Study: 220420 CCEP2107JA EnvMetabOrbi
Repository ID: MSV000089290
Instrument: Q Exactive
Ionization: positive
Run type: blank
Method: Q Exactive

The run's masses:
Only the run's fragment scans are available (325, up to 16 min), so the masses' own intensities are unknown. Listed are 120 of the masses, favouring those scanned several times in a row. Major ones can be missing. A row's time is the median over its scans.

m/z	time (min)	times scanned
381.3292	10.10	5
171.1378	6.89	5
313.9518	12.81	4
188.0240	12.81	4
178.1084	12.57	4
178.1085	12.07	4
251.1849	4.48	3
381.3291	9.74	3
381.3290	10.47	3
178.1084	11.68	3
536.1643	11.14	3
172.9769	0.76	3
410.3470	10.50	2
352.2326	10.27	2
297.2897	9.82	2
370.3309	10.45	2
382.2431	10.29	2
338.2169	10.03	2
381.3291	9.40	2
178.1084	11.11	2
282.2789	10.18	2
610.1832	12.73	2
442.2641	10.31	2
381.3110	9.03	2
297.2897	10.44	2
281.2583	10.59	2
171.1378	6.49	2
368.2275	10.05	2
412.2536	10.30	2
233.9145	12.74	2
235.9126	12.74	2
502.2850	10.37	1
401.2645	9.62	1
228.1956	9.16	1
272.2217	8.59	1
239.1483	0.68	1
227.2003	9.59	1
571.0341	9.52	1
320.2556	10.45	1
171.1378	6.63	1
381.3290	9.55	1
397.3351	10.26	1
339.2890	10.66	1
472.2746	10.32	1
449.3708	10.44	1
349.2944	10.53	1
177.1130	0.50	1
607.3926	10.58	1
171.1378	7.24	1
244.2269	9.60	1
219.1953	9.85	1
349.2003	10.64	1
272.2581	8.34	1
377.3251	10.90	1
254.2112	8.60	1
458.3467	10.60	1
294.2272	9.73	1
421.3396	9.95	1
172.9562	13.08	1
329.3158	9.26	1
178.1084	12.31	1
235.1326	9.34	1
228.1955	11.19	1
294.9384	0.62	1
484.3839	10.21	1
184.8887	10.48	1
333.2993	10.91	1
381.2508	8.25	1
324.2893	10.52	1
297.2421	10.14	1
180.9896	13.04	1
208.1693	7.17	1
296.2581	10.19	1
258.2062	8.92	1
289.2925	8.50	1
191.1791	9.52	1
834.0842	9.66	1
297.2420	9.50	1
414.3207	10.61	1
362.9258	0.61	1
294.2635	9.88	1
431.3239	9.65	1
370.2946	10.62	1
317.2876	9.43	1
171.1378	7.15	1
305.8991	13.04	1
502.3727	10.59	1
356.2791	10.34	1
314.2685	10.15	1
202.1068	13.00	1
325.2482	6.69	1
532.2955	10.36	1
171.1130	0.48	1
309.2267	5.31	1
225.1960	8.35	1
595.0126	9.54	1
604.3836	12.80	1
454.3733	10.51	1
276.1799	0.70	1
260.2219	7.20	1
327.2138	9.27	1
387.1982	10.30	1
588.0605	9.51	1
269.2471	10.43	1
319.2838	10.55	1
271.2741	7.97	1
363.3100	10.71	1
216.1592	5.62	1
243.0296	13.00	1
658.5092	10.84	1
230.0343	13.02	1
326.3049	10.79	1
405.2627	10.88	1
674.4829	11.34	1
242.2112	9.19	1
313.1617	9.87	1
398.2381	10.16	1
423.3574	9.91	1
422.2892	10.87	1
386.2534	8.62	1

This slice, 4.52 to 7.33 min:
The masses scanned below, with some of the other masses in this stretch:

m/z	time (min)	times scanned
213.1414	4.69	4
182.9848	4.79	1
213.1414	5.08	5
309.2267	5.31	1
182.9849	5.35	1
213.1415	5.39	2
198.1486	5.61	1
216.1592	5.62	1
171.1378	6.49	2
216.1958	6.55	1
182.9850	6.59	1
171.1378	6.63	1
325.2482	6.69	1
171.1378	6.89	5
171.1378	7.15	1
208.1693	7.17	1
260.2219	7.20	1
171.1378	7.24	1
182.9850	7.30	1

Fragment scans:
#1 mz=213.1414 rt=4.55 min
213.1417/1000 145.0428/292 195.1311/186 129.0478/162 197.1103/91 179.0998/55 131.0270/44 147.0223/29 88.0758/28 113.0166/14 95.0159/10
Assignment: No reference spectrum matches. No formula scored well. Neutral losses: H2O to 195.1311.

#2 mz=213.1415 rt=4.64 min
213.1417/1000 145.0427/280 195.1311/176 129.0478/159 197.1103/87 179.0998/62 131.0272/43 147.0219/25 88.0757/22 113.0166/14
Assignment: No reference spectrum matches. No formula scored well. Neutral losses: H2O to 195.1311.

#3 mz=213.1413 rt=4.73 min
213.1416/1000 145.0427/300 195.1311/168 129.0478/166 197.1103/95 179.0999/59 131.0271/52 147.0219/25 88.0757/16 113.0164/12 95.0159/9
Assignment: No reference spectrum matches. No formula scored well. Neutral losses: H2O to 195.1311.

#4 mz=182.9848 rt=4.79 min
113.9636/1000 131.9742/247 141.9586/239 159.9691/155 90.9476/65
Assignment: Reads as inorganic or metal-containing ion. Confidence 0.80.

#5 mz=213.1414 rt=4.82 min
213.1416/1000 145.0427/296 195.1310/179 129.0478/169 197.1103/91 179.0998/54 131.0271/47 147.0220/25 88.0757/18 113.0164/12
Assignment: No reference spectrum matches. No formula scored well. Neutral losses: H2O to 195.1310.

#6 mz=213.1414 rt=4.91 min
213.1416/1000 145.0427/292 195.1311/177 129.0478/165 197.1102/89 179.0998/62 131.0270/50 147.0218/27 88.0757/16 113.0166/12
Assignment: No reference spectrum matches. No formula scored well. Neutral losses: H2O to 195.1311.

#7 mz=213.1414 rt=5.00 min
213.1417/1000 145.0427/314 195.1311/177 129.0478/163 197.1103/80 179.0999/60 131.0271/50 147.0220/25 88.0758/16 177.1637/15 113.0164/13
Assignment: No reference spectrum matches. No formula scored well. Neutral losses: H2O to 195.1311.

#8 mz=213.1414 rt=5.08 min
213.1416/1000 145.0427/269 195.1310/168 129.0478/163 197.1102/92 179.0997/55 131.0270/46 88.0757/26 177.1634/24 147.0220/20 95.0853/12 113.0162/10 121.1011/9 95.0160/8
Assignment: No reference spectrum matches. No formula scored well. Neutral losses: H2O to 195.1310.

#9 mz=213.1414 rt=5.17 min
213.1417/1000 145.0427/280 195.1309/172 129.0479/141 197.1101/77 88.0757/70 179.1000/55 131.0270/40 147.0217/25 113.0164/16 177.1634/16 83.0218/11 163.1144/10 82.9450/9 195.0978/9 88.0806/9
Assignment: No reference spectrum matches. No formula scored well. Neutral losses: H2O to 195.1309.

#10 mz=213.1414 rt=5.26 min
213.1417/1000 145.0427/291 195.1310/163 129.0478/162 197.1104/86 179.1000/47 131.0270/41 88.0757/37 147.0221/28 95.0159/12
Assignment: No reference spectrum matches. No formula scored well. Neutral losses: H2O to 195.1310.

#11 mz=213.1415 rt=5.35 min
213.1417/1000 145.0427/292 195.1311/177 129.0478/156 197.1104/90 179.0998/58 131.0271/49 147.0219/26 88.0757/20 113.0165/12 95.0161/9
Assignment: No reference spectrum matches. No formula scored well. Neutral losses: H2O to 195.1311.

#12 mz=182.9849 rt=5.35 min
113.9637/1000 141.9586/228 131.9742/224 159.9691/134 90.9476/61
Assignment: Reads as inorganic or metal-containing ion. Confidence 0.80.

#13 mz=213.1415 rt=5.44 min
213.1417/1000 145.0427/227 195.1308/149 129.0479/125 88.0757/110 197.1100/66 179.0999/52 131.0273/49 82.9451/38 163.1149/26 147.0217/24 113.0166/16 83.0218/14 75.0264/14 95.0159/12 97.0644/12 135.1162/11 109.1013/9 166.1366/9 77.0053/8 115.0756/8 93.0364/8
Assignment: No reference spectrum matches. No formula scored well. Neutral losses: H2O to 195.1308.

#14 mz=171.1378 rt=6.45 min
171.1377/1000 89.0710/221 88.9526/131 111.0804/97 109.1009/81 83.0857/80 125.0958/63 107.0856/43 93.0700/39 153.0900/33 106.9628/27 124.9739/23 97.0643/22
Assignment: Ion C10H19O2+, likely [M+H]+ of C10H18O2; structure open.

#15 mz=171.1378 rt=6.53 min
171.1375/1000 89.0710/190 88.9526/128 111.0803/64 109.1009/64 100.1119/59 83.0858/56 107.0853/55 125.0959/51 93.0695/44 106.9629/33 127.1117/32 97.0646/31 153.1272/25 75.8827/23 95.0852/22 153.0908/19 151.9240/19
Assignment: Ion C10H19O2+, likely [M+H]+ of C10H18O2; structure open.

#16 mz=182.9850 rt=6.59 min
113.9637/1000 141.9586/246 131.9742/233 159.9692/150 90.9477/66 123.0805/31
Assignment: Reads as inorganic or metal-containing ion. Confidence 0.80.

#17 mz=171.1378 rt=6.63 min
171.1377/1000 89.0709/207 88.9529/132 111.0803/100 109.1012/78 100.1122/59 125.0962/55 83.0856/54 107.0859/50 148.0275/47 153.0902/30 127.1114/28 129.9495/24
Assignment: Ion C10H19O2+, likely [M+H]+ of C10H18O2; structure open.

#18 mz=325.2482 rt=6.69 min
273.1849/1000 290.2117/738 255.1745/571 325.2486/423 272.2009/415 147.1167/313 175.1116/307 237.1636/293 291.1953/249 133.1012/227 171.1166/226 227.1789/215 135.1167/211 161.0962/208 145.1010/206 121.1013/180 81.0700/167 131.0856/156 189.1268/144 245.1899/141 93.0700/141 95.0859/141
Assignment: Ion formula probably C18H33N2O3+. The call may need more than this one scan. Confidence 0.51.
Peak assignments: 81.0700 = C6H9+; 93.0700 = C7H9+; 95.0859 = C7H11+; 121.1013 = C9H13+; 131.0856 = C10H11+; 133.1012 = C10H13+; 135.1167 = C10H15+; 145.1010 = C11H13+; 147.1167 = C11H15+; 161.0962 = C11H13O+; 171.1166 = C13H15+; 175.1116 = C12H15O+; 227.1789 = C17H23+; 245.1899 = C17H25O+; 272.2009 = C18H26NO+; 290.2117 = C18H28NO2+; 325.2486 = C18H33N2O3+ precursor

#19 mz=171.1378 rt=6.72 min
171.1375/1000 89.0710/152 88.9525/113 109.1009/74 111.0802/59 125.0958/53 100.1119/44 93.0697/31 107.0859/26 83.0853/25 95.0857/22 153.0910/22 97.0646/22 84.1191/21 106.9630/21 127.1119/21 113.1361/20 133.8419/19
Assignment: Ion C10H19O2+, likely [M+H]+ of C10H18O2; structure open.

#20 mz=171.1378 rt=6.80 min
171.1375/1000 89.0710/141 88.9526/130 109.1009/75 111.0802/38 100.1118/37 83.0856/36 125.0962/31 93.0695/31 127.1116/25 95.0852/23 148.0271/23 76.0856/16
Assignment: Ion C10H19O2+, likely [M+H]+ of C10H18O2; structure open.

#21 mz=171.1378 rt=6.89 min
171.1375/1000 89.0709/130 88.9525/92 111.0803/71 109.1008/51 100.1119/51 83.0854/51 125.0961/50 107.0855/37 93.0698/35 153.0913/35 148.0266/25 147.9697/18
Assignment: Ion C10H19O2+, likely [M+H]+ of C10H18O2; structure open.

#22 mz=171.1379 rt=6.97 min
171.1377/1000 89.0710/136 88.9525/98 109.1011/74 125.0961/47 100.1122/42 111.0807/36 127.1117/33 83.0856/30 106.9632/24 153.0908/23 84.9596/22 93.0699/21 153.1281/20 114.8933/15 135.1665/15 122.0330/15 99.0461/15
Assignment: Ion C10H19O2+, likely [M+H]+ of C10H18O2; structure open.

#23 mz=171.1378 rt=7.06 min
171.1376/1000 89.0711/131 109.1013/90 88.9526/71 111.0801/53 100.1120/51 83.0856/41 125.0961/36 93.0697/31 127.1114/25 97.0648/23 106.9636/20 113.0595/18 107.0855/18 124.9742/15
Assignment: Ion C10H19O2+, likely [M+H]+ of C10H18O2; structure open. Confidence 0.95.
Candidates for C10H18O2 [M+H]+, with the chance of each: Allyl heptanoate, C=CCOC(=O)CCCCCC 0.11; 2-Hexenyl butyrate, CCCC=CCOC(=O)CCC 0.06; ethenyl octanoate, C=COC(=O)CCCCCCC 0.05; 2-Octenyl acetate, CCCCCC=CCOC(C)=O 0.03; other 0.75
Peak assignments: 83.0856 = C6H11+; 93.0697 = C7H9+; 97.0648 = C6H9O+; 107.0855 = C8H11+; 109.1013 = C8H13+; 111.0801 = C7H11O+; 113.0595 = C6H9O2+; 125.0961 = C8H13O+; 127.1114 = C8H15O+; 171.1376 = C10H19O2+ precursor

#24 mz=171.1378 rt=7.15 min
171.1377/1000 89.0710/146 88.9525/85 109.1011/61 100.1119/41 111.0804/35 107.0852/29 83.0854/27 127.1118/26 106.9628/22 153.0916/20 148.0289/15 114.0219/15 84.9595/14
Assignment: Ion C10H19O2+, likely [M+H]+ of C10H18O2; structure open.

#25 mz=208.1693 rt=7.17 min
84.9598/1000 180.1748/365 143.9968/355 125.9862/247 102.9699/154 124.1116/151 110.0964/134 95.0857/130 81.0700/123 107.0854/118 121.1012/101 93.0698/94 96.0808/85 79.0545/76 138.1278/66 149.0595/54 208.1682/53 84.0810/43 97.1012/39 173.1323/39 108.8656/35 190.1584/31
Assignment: Ion formula probably C13H22NO+. Some main peaks are unassigned, so the spectrum may be mixed.

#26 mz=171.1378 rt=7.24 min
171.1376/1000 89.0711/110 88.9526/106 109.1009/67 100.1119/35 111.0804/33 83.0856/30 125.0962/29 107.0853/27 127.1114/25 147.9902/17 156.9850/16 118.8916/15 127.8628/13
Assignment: Ion C10H19O2+, likely [M+H]+ of C10H18O2; structure open.

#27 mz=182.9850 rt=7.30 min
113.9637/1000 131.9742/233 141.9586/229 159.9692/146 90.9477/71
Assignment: Reads as inorganic or metal-containing ion. Confidence 0.80.

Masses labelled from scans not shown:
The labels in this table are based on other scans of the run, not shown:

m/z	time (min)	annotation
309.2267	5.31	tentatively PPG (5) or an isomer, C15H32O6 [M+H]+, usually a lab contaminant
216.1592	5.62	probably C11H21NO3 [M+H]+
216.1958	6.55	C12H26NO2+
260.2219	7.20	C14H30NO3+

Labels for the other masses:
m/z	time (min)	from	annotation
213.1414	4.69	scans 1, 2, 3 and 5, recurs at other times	no label (perhaps background, or a peak's tail)
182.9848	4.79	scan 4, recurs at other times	probably an inorganic or metal-containing ion (perhaps background, or a peak's tail)
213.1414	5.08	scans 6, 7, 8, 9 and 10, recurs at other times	no label (perhaps background, or a peak's tail)
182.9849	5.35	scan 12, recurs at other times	probably an inorganic or metal-containing ion (perhaps background, or a peak's tail)
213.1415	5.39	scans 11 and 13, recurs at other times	no label (perhaps background, or a peak's tail)
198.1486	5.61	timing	probably [M+H-H2O]+ of the molecule that gives 216.1592 (C11H21NO3)
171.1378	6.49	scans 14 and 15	probably C10H18O2 [M+H]+
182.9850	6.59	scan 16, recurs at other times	probably an inorganic or metal-containing ion (perhaps background, or a peak's tail)
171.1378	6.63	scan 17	probably C10H18O2 [M+H]+
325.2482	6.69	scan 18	tentatively C18H33N2O3+
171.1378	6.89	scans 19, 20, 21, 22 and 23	probably C10H18O2 [M+H]+
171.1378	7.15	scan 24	probably C10H18O2 [M+H]+
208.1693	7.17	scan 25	tentatively C13H22NO+ (the spectrum may be mixed)
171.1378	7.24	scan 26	probably C10H18O2 [M+H]+
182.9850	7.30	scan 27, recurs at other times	probably an inorganic or metal-containing ion (perhaps background, or a peak's tail)

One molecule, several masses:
- At 5.62 min, 2 masses probably come from one molecule, C11H21NO3: 216.1592 [M+H]+ and 198.1486 [M+H-H2O]+.